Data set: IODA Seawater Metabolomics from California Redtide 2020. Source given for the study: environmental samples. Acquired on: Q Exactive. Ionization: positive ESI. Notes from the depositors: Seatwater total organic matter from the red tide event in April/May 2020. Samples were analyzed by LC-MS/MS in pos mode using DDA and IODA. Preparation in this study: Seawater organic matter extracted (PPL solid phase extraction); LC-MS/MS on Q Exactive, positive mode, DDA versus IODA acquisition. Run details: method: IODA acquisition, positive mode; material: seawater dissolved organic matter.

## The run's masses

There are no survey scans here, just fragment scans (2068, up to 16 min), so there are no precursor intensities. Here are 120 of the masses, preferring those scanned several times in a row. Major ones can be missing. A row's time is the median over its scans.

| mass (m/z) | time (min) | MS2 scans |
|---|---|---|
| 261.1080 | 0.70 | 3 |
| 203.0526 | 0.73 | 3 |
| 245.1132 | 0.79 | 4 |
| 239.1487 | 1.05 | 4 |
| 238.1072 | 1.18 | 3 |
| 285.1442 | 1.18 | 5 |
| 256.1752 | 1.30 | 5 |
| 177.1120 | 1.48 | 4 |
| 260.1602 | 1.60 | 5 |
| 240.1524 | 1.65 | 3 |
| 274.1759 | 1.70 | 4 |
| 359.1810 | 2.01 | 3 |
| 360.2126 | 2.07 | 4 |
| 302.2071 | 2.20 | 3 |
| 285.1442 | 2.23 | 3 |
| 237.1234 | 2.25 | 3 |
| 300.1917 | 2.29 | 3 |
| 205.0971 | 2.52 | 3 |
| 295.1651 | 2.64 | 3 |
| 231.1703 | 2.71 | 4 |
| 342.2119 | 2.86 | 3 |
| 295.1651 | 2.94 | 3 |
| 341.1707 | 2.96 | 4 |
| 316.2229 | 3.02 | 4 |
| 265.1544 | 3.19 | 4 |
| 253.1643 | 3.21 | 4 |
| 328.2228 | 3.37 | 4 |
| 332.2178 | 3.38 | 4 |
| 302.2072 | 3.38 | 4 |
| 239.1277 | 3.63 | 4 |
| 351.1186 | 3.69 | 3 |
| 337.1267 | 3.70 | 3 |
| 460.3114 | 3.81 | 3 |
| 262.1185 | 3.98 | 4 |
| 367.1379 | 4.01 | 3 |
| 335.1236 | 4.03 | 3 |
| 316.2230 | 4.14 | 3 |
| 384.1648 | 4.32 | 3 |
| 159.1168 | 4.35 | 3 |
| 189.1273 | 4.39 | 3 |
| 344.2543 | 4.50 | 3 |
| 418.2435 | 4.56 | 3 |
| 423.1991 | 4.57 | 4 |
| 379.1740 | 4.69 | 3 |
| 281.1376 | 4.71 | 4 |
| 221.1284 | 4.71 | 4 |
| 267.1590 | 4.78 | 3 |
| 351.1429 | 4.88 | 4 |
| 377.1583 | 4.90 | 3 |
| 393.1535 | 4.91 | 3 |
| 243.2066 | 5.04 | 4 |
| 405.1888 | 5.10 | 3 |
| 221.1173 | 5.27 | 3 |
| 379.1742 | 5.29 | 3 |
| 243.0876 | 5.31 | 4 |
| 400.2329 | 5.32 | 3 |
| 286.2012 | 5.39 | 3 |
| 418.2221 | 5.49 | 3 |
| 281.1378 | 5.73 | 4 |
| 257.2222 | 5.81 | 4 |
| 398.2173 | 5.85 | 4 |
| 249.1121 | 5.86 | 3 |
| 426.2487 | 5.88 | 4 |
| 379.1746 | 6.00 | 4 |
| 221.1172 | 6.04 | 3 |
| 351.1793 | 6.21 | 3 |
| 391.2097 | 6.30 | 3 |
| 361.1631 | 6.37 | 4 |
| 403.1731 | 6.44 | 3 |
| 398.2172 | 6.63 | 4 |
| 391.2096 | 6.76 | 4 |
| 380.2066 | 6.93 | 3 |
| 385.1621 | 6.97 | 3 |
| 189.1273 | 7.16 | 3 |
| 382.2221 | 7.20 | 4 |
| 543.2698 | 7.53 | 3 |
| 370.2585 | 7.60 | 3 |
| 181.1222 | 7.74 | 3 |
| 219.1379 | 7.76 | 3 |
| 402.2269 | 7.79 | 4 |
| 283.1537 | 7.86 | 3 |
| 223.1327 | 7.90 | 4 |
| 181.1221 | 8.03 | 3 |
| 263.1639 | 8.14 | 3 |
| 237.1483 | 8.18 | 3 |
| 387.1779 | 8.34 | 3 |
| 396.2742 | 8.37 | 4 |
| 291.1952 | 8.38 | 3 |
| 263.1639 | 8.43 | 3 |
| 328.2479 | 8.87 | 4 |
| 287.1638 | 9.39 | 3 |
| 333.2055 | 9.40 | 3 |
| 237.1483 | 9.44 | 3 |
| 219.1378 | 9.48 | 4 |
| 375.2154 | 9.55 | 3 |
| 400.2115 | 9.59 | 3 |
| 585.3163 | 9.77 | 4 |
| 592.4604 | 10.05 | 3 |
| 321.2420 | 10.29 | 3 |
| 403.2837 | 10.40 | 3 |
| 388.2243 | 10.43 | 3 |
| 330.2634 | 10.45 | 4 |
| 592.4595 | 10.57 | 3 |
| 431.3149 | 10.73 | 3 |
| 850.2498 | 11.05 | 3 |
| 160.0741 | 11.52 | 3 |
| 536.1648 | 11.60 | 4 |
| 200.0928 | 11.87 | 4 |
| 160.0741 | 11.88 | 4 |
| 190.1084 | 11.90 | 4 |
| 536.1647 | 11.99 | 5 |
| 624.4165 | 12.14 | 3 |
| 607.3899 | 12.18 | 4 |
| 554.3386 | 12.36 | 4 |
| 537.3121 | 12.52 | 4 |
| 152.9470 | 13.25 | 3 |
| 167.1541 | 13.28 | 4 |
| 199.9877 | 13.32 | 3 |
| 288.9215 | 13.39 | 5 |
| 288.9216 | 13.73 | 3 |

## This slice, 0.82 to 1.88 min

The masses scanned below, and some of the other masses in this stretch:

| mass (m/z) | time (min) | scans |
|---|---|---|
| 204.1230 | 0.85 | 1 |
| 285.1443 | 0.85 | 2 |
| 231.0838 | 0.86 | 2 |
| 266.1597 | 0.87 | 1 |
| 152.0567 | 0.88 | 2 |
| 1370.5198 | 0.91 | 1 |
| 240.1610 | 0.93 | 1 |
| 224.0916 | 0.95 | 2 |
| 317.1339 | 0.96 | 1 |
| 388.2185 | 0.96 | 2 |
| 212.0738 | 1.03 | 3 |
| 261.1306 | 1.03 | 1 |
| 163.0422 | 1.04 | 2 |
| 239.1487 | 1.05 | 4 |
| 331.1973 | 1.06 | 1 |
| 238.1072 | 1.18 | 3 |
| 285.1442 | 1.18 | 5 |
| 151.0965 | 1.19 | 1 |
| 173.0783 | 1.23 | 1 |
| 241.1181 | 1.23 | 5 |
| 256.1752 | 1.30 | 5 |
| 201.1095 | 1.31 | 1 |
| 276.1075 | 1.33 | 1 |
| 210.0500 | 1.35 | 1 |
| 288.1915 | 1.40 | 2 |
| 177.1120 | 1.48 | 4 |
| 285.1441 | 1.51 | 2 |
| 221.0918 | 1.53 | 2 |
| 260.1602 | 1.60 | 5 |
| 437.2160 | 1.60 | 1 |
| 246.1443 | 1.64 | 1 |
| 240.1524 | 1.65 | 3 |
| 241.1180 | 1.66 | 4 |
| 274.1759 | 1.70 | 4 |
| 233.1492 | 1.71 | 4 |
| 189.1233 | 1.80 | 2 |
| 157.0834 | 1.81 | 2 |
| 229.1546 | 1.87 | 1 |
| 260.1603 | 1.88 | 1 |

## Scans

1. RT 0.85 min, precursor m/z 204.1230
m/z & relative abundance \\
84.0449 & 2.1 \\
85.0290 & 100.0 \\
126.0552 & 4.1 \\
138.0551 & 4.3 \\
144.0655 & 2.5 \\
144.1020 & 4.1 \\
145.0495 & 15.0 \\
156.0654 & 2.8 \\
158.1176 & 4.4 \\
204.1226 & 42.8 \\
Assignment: Ion formula C9H18NO4+; adduct and structure open. (p = 1.00).
Assigned peaks:
- 204.1226 C9H18NO4+ precursor
- 158.1176 C8H16NO2+ (CH2O2 lost)
- 145.0495 C6H9O4+ (C3H9N lost)
- 144.1020 C7H14NO2+ (C2H4O2 lost)
- 138.0551 C7H8NO2+
- 126.0552 C6H8NO2+
- 85.0290 C4H5O2+

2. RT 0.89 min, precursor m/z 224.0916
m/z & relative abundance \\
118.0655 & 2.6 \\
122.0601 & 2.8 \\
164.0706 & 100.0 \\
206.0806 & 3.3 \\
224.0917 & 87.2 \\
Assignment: Ion formula C11H14NO4+; adduct and structure open. (p = 0.99).
Assigned peaks:
- 224.0917 C11H14NO4+ precursor
- 164.0706 C9H10NO2+ (C2H4O2 lost)

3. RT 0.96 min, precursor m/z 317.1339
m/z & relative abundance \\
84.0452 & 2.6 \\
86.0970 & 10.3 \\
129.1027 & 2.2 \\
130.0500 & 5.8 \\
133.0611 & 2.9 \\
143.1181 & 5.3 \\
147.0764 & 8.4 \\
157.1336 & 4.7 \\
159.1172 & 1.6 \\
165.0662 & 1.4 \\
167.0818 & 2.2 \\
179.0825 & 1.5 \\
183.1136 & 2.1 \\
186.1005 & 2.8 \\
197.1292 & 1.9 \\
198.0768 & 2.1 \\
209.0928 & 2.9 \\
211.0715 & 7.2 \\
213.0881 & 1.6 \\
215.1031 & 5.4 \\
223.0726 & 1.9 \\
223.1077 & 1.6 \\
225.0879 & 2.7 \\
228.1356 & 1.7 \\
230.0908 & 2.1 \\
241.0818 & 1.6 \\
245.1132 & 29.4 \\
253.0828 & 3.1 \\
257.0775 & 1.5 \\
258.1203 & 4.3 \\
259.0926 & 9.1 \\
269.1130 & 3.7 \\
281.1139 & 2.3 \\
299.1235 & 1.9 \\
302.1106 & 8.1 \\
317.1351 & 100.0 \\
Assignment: Ion C13H21N2O7+, likely [M+H]+ of C13H20N2O7; structure open. (p = 0.94).
Assigned peaks:
- 317.1351 C13H21N2O7+ precursor
- 302.1106 C12H18N2O7+•
- 299.1235 C13H19N2O6+ (H2O lost)
- 281.1139 C13H17N2O5+ (2 H2O lost)
- 269.1130 C12H17N2O5+ (CH4O2 lost)
- 259.0926 C10H15N2O6+ (C3H6O lost)
- 257.0775 C10H13N2O6+ (C3H8O lost)
- 253.0828 C11H13N2O5+
- 245.1132 C10H17N2O5+ (C3H4O2 lost)
- 241.0818 C10H13N2O5+ (C3H8O2 lost)
- 225.0879 C10H13N2O4+ (C3H8O3 lost)
- 223.1077 C11H15N2O3+ (C2H6O4 lost)
- 223.0726 C10H11N2O4+
- 215.1031 C9H15N2O4+
- 213.0881 C9H13N2O4+
- 211.0715 C9H11N2O4+
- 209.0928 C10H13N2O3+
- 198.0768 C9H12NO4+
- 197.1292 C10H17N2O2+
- 183.1136 C9H15N2O2+
- 179.0825 C9H11N2O2+
- 167.0818 C8H11N2O2+
- 165.0662 C8H9N2O2+
- 159.1172 C12H15+
- 157.1336 C8H17N2O+
- 147.0764 C5H11N2O3+
- 143.1181 C7H15N2O+
- 133.0611 C4H9N2O3+
- 130.0500 C5H8NO3+
- 129.1027 C6H13N2O+
- 86.0970 C5H12N+
- 84.0452 C4H6NO+

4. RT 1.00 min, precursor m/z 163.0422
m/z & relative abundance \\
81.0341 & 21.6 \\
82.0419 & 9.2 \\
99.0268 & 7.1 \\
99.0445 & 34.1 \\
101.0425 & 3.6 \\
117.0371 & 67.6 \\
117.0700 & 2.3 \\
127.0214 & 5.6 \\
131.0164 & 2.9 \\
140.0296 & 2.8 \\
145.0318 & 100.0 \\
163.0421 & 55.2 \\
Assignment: Ion formula C6H11O3S+; adduct and structure open. (p = 0.98).
Structure candidates for C6H10O3S [M+H]+, most likely first:
- C[S+]([O-])CCC=CC(=O)O (in silico): 14%
- not listed: 86%
Assigned peaks:
- 163.0421 C6H11O3S+ precursor
- 145.0318 C6H9O2S+ (H2O lost)
- 127.0214 C6H7OS+ (2 H2O lost)
- 117.0371 C5H9OS+ (CH2O2 lost)
- 99.0445 C5H7O2+ (CH4OS lost)
- 99.0268 C5H7S+ (CH2O2 + H2O lost)
- 81.0341 C5H5O+

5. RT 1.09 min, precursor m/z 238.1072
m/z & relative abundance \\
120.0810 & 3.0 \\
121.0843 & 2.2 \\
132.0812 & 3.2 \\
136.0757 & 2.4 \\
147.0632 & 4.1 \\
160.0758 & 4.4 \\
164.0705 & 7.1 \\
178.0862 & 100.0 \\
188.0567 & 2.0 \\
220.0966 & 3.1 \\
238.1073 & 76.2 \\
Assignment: Ion C12H16NO4+, likely [M+H]+ of C12H15NO4; structure open. (p = 0.88).
Assigned peaks:
- 238.1073 C12H16NO4+ precursor
- 178.0862 C10H12NO2+ (C2H4O2 lost)
- 164.0705 C9H10NO2+ (C3H6O2 lost)
- 160.0758 C10H10NO+ (C2H6O3 lost)

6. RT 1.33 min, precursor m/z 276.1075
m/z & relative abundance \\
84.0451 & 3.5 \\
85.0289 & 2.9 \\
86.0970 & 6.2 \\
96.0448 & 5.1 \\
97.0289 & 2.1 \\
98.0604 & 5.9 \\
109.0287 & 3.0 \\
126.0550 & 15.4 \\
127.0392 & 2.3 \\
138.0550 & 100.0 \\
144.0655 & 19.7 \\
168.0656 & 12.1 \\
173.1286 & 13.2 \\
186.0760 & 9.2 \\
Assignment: Ion formula C11H18NO7+; adduct and structure open. (p = 1.00).
Assigned peaks:
- 186.0760 C8H12NO4+ (C3H6O3 lost)
- 168.0656 C8H10NO3+
- 144.0655 C6H10NO3+
- 138.0550 C7H8NO2+
- 126.0550 C6H8NO2+
- 98.0604 C5H8NO+
- 96.0448 C5H6NO+
- 86.0970 C5H12N+

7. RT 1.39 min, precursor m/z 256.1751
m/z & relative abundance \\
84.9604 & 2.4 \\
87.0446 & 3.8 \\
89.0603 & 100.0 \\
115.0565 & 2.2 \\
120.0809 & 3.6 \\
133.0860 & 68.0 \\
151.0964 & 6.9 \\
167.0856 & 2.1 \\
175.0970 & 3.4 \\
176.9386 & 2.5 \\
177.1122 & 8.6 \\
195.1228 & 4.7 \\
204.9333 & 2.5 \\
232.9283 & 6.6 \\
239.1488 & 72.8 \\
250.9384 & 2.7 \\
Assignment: C10H22O6, seen as [M+NH4]+; assigned to pentaethylene glycol, OCCOCCOCCOCCOCCO. (p = 0.91).
Structure candidates for C10H22O6 [M+NH4]+, most likely first:
- pentaethylene glycol, OCCOCCOCCOCCOCCO: 91%
- not listed: 9%
Assigned peaks:
- 239.1488 C10H23O6+ (NH3 lost)
- 195.1228 C8H19O5+ (piece *OCCOCCOCCOCCO)
- 177.1122 C8H17O4+ (piece *CCOCCOCCOCCO)
- 151.0964 C6H15O4+ (piece *OCCOCCOCCO)
- 89.0603 C4H9O2+ (piece *CCOCCO)

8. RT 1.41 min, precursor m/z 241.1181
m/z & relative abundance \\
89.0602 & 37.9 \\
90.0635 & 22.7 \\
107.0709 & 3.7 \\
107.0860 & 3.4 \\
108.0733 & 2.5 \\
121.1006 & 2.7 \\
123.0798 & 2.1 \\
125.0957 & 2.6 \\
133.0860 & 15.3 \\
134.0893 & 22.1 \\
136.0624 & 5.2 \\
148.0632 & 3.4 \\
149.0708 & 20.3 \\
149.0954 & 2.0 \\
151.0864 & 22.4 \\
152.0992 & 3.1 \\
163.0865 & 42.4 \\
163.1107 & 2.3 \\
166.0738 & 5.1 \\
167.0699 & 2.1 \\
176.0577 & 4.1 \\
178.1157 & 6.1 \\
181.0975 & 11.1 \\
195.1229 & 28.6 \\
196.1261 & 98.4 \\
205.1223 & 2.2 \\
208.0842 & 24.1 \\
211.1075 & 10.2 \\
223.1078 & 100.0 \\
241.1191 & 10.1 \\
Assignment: Ion C11H17N2O4+, likely [M+H]+ of C11H16N2O4; structure open. (p = 0.97).
Assigned peaks:
- 241.1191 C11H17N2O4+ precursor
- 223.1078 C11H15N2O3+ (H2O lost)
- 211.1075 C10H15N2O3+ (CH2O lost)
- 208.0842 C10H12N2O3+•
- 181.0975 C9H13N2O2+ (C2H4O2 lost)
- 163.0865 C9H11N2O+ (C2H6O3 lost)
- 151.0864 C8H11N2O+ (C3H6O3 lost)
- 149.0708 C8H9N2O+ (C3H8O3 lost)
- 89.0602 C4H9O2+

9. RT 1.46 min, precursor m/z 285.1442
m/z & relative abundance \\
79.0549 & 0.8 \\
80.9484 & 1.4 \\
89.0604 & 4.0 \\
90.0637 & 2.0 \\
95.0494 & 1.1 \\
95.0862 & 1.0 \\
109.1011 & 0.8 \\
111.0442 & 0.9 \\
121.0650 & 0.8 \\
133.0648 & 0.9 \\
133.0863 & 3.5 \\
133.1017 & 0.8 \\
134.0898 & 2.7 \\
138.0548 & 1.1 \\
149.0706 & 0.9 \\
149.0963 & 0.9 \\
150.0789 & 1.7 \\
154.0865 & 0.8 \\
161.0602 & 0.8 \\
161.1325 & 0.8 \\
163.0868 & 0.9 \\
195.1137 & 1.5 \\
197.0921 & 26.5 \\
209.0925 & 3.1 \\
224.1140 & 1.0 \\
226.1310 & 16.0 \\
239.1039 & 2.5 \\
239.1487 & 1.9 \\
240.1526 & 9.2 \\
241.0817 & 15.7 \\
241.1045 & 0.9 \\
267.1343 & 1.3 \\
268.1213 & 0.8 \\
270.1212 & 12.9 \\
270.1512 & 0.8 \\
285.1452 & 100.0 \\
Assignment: Level 3: C13H20N2O5 | [M+H]+ | Palythene or isomer | CC=CNC1=C(OC)C(=NCC(=O)O)CC(O)(CO)C1 Ambiguous: CCC=NC1=C(OC)C(=NCC(=O)O)CC(O)(CO)C1 fits too.
Assigned peaks:
- 285.1452 C13H21N2O5+ precursor
- 270.1212 C12H18N2O5+•
- 267.1343 C13H19N2O4+ (H2O lost)
- 241.0817 C10H13N2O5+ (C3H8 lost)
- 239.1039 C11H15N2O4+ (C2H6O lost)
- 226.1310 C11H18N2O3+•
- 197.0921 C9H13N2O3+ (C4H8O2 lost)
- 195.1137 C10H15N2O2+ (C3H6O3 lost)
- 138.0548 C7H8NO2+

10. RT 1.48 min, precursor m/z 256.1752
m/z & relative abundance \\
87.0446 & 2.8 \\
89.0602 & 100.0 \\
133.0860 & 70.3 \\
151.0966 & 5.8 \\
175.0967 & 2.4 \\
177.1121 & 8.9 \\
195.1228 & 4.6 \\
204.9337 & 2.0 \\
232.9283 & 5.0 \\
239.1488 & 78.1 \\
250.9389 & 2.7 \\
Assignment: C10H22O6, seen as [M+NH4]+; assigned to pentaethylene glycol, OCCOCCOCCOCCOCCO. (p = 0.91).
Structure candidates for C10H22O6 [M+NH4]+, most likely first:
- pentaethylene glycol, OCCOCCOCCOCCOCCO: 91%
- not listed: 9%
Assigned peaks:
- 239.1488 C10H23O6+ (NH3 lost)
- 195.1228 C8H19O5+ (piece *OCCOCCOCCOCCO)
- 177.1121 C8H17O4+ (piece *CCOCCOCCOCCO)
- 151.0966 C6H15O4+ (piece *OCCOCCOCCO)
- 89.0602 C4H9O2+ (piece *CCOCCO)

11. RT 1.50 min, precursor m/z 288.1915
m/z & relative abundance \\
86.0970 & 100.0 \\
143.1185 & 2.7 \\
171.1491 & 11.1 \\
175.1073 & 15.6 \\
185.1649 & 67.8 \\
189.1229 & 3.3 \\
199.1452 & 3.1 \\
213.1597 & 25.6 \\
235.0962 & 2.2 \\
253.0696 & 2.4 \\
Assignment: Ion C13H26N3O4+, likely [M+H]+ of C13H25N3O4; structure open. (p = 0.97). Likely class: Polypeptides.
Assigned peaks:
- 213.1597 C11H21N2O2+ (C2H5NO2 lost)
- 185.1649 C10H21N2O+
- 175.1073 C7H15N2O3+
- 171.1491 C9H19N2O+
- 86.0970 C5H12N+

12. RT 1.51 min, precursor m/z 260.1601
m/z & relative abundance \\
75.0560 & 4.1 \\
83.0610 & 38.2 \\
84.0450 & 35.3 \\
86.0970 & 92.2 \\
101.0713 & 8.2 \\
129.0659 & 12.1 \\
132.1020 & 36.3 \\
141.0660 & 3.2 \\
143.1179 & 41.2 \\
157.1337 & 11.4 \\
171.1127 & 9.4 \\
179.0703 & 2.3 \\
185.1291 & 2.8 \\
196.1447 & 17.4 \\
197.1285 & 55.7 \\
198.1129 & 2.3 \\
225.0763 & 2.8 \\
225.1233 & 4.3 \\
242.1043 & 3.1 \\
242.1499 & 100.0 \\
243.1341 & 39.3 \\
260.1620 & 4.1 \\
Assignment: Ion C11H22N3O4+, likely [M+H]+ of C11H21N3O4; structure open. (p = 0.99).
Structure candidates for C11H21N3O4 [M+H]+, most likely first:
- Gln-Ile, CCC(C)C(NC(=O)C(N)CCC(N)=O)C(=O)O: 10%
- Gln-Leu, CC(C)CC(NC(=O)C(N)CCC(N)=O)C(=O)O: 6%
- not listed: 84%
Assigned peaks:
- 260.1620 C11H22N3O4+ precursor
- 243.1341 C11H19N2O4+ (NH3 lost)
- 242.1499 C11H20N3O3+ (H2O lost)
- 225.1233 C11H17N2O3+ (H2O + NH3 lost)
- 197.1285 C10H17N2O2+ (CH5NO2 lost)
- 196.1447 C10H18N3O+ (CH2O2 + H2O lost)
- 171.1127 C8H15N2O2+ (C3H7NO2 lost)
- 157.1337 C8H17N2O+
- 143.1179 C7H15N2O+
- 132.1020 C6H14NO2+
- 129.0659 C5H9N2O2+
- 101.0713 C4H9N2O+
- 86.0970 C5H12N+
- 84.0450 C4H6NO+
- 83.0610 C4H7N2+
- 75.0560 C2H7N2O+

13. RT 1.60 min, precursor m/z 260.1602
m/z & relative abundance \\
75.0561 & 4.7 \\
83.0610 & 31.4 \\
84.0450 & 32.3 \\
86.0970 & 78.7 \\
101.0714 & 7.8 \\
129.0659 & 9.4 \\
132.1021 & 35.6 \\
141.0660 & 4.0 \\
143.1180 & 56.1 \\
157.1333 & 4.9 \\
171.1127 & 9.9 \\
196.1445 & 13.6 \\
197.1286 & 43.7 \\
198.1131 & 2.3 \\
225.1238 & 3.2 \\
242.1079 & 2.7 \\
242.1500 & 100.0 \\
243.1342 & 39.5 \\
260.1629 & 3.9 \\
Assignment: Ion C11H22N3O4+, likely [M+H]+ of C11H21N3O4; structure open. (p = 0.98). Likely class: Carboxylic acids and derivatives.
Structure candidates for C11H21N3O4 [M+H]+, most likely first:
- Gln-Ile, CCC(C)C(NC(=O)C(N)CCC(N)=O)C(=O)O: 10%
- Gln-Leu, CC(C)CC(NC(=O)C(N)CCC(N)=O)C(=O)O: 6%
- not listed: 84%
Assigned peaks:
- 260.1629 C11H22N3O4+ precursor
- 243.1342 C11H19N2O4+ (NH3 lost)
- 242.1500 C11H20N3O3+ (H2O lost)
- 197.1286 C10H17N2O2+ (CH5NO2 lost)
- 196.1445 C10H18N3O+ (CH2O2 + H2O lost)
- 171.1127 C8H15N2O2+ (C3H7NO2 lost)
- 157.1333 C8H17N2O+
- 143.1180 C7H15N2O+
- 141.0660 C6H9N2O2+
- 132.1021 C6H14NO2+
- 129.0659 C5H9N2O2+
- 101.0714 C4H9N2O+
- 86.0970 C5H12N+
- 84.0450 C4H6NO+
- 83.0610 C4H7N2+
- 75.0561 C2H7N2O+

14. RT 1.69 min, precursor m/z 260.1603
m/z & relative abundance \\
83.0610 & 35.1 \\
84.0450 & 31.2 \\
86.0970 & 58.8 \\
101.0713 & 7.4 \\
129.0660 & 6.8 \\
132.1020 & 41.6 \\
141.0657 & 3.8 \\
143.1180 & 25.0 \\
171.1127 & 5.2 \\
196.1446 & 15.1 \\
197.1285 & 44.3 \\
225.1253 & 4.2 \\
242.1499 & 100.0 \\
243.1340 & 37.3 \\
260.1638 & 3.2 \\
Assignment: Ion C11H22N3O4+, likely [M+H]+ of C11H21N3O4; structure open. (p = 0.99). Likely class: Carboxylic acids and derivatives.
Structure candidates for C11H21N3O4 [M+H]+, most likely first:
- Gln-Ile, CCC(C)C(NC(=O)C(N)CCC(N)=O)C(=O)O: 10%
- Gln-Leu, CC(C)CC(NC(=O)C(N)CCC(N)=O)C(=O)O: 6%
- not listed: 84%
Assigned peaks:
- 260.1638 C11H22N3O4+ precursor
- 243.1340 C11H19N2O4+ (NH3 lost)
- 242.1499 C11H20N3O3+ (H2O lost)
- 197.1285 C10H17N2O2+ (CH5NO2 lost)
- 196.1446 C10H18N3O+ (CH2O2 + H2O lost)
- 171.1127 C8H15N2O2+ (C3H7NO2 lost)
- 143.1180 C7H15N2O+
- 132.1020 C6H14NO2+
- 129.0660 C5H9N2O2+
- 101.0713 C4H9N2O+
- 86.0970 C5H12N+
- 84.0450 C4H6NO+
- 83.0610 C4H7N2+

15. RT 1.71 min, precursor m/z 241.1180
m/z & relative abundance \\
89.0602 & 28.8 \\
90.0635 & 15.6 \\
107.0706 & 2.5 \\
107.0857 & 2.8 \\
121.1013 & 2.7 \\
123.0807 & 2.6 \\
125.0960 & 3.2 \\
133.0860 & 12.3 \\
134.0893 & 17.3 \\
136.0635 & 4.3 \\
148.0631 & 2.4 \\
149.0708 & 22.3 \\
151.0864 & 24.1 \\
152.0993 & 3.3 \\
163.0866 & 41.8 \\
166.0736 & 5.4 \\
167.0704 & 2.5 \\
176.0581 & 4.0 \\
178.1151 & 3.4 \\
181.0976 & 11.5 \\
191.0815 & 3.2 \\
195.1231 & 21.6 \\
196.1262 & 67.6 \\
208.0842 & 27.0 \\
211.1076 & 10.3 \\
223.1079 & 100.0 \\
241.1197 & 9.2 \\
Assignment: Ion C11H17N2O4+, likely [M+H]+ of C11H16N2O4; structure open. (p = 0.97).
Assigned peaks:
- 241.1197 C11H17N2O4+ precursor
- 223.1079 C11H15N2O3+ (H2O lost)
- 211.1076 C10H15N2O3+ (CH2O lost)
- 208.0842 C10H12N2O3+•
- 181.0976 C9H13N2O2+ (C2H4O2 lost)
- 163.0866 C9H11N2O+ (C2H6O3 lost)
- 151.0864 C8H11N2O+ (C3H6O3 lost)
- 149.0708 C8H9N2O+ (C3H8O3 lost)
- 89.0602 C4H9O2+

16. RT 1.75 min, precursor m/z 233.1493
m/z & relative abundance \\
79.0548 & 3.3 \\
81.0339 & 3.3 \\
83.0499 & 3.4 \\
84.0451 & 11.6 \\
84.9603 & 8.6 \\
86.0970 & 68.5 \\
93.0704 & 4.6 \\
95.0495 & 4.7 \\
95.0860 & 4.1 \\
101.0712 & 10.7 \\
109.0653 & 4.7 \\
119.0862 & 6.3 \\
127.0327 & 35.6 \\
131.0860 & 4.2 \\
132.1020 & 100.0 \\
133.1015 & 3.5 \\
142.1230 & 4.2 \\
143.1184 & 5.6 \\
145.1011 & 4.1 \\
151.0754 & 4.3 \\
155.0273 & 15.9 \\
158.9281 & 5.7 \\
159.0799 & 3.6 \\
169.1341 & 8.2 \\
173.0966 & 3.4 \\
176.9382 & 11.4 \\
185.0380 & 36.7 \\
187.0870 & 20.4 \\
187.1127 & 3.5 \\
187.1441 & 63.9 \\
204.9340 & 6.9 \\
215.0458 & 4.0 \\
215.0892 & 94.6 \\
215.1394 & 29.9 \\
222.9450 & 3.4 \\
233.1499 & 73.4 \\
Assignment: Ion C10H21N2O4+, likely [M+H]+ of C10H20N2O4; structure open. (p = 0.98).
Structure candidates for C10H20N2O4 [M+H]+, most likely first:
- Threonylleucine, CC(C)CC(NC(=O)C(N)C(C)O)C(=O)O: 6%
- Thr-Ile, CCC(C)C(NC(=O)C(N)C(C)O)C(=O)O: 4%
- not listed: 90%
Assigned peaks:
- 233.1499 C10H21N2O4+ precursor
- 215.1394 C10H19N2O3+ (H2O lost)
- 187.1441 C9H19N2O2+ (CH2O2 lost)
- 169.1341 C9H17N2O+ (CH2O2 + H2O lost)
- 151.0754 C9H11O2+
- 143.1184 C7H15N2O+ (C3H6O3 lost)
- 142.1230 C8H16NO+ (C2H5NO3 lost)
- 132.1020 C6H14NO2+
- 119.0862 C9H11+
- 109.0653 C7H9O+
- 101.0712 C4H9N2O+
- 95.0860 C7H11+
- 95.0495 C6H7O+
- 93.0704 C7H9+
- 86.0970 C5H12N+
- 84.0451 C4H6NO+

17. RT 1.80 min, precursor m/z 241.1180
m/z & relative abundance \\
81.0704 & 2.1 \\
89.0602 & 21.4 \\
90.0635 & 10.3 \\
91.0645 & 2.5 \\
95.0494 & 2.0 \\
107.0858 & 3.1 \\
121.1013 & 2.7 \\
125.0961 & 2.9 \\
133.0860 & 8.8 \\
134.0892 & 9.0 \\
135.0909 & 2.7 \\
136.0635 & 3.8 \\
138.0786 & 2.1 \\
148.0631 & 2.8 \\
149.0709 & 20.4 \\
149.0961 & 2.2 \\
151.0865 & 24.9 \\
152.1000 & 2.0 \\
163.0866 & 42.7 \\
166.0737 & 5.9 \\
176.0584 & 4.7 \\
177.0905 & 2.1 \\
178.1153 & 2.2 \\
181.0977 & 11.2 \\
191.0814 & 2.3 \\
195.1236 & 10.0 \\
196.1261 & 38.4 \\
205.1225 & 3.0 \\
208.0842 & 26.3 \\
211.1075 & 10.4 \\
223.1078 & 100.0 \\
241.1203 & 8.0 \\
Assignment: Ion C11H17N2O4+, likely [M+H]+ of C11H16N2O4; structure open. (p = 0.97).
Assigned peaks:
- 241.1203 C11H17N2O4+ precursor
- 223.1078 C11H15N2O3+ (H2O lost)
- 211.1075 C10H15N2O3+ (CH2O lost)
- 208.0842 C10H12N2O3+•
- 181.0977 C9H13N2O2+ (C2H4O2 lost)
- 163.0866 C9H11N2O+ (C2H6O3 lost)
- 151.0865 C8H11N2O+ (C3H6O3 lost)
- 149.0709 C8H9N2O+ (C3H8O3 lost)
- 89.0602 C4H9O2+

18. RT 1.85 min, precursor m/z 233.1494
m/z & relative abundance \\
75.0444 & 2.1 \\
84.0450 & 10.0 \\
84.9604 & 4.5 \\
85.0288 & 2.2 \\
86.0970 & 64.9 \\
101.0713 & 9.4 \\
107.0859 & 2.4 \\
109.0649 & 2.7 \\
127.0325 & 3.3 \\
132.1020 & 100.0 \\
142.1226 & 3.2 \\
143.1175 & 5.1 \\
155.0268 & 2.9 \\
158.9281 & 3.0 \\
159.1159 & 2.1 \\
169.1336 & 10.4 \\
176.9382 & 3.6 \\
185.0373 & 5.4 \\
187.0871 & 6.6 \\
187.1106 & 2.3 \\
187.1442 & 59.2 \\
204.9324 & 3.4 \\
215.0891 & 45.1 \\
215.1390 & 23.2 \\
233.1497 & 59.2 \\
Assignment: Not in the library, but it fragments like 3-hydroxypentanoyl leucine (CCC(O)CC(=O)NC(CC(C)C)C(=O)O) offset by +0.9952 = +N -CH. 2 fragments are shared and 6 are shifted. Likely C10H20N2O4, observed as [M+H]+. The formula is firmer than the structure.
Assigned peaks:
- 233.1497 C10H21N2O4+ precursor
- 215.1390 C10H19N2O3+ (H2O lost)
- 187.1442 C9H19N2O2+ (CH2O2 lost)
- 169.1336 C9H17N2O+ (CH2O2 + H2O lost)
- 132.1020 C6H14NO2+
- 101.0713 C4H9N2O+
- 86.0970 C5H12N+
- 84.0450 C4H6NO+

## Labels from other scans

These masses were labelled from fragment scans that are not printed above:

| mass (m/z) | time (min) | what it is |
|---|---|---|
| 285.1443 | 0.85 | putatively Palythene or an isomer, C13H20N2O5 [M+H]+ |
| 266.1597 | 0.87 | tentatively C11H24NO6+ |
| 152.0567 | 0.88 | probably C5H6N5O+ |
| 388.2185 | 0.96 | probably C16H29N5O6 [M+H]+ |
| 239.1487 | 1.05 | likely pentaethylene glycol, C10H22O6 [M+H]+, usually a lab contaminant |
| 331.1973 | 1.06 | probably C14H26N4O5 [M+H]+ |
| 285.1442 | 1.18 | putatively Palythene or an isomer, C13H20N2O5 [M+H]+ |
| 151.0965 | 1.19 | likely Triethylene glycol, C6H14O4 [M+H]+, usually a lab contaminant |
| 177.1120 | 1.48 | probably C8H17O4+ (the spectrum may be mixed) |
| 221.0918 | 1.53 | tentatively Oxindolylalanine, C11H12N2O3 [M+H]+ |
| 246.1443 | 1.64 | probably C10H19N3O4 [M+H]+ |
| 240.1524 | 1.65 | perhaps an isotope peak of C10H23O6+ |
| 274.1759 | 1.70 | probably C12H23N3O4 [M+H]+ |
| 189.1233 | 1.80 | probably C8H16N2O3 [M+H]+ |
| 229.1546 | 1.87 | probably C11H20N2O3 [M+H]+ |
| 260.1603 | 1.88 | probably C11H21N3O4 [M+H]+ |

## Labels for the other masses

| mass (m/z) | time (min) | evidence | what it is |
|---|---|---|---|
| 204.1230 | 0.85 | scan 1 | C9H18NO4+ |
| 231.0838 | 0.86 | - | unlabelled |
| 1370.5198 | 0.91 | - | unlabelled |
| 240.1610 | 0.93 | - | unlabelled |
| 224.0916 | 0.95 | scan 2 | C11H14NO4+ |
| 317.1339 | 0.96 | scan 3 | probably C13H20N2O7 [M+H]+ |
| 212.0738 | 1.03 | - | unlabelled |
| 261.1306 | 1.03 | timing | probably [M+Na]+ of the molecule that gives 239.1487 (likely pentaethylene glycol), usually a lab contaminant |
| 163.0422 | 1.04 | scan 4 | C6H11O3S+ |
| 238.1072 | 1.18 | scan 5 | probably C12H15NO4 [M+H]+ |
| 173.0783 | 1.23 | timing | probably [M+Na]+ of the molecule that gives 151.0965 (likely Triethylene glycol), usually a lab contaminant |
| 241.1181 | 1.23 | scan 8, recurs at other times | probably C11H16N2O4 [M+H]+ (perhaps background, or a peak's tail) |
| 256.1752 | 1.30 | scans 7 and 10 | pentaethylene glycol, C10H22O6 [M+NH4]+, usually a lab contaminant |
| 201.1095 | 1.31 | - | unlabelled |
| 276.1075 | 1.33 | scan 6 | C11H18NO7+ |
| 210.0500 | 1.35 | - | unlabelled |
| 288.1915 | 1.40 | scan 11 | probably C13H25N3O4 [M+H]+ |
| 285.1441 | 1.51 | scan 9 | tentatively Palythene or an isomer, C13H20N2O5 [M+H]+ |
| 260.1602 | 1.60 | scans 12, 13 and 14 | probably C11H21N3O4 [M+H]+ |
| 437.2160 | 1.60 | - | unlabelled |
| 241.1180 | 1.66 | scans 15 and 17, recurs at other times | probably C11H16N2O4 [M+H]+ (perhaps background, or a peak's tail) |
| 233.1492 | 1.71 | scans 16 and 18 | probably C10H20N2O4 [M+H]+ |
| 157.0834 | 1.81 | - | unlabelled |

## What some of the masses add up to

- At 1.05 min, 2 masses probably come from one molecule, likely pentaethylene glycol (C10H22O6), usually a lab contaminant: 239.1487 [M+H]+ and 261.1306 [M+Na]+.
- At 1.19 min, 2 masses probably come from one molecule, likely Triethylene glycol (C6H14O4), usually a lab contaminant: 151.0965 [M+H]+ and 173.0783 [M+Na]+.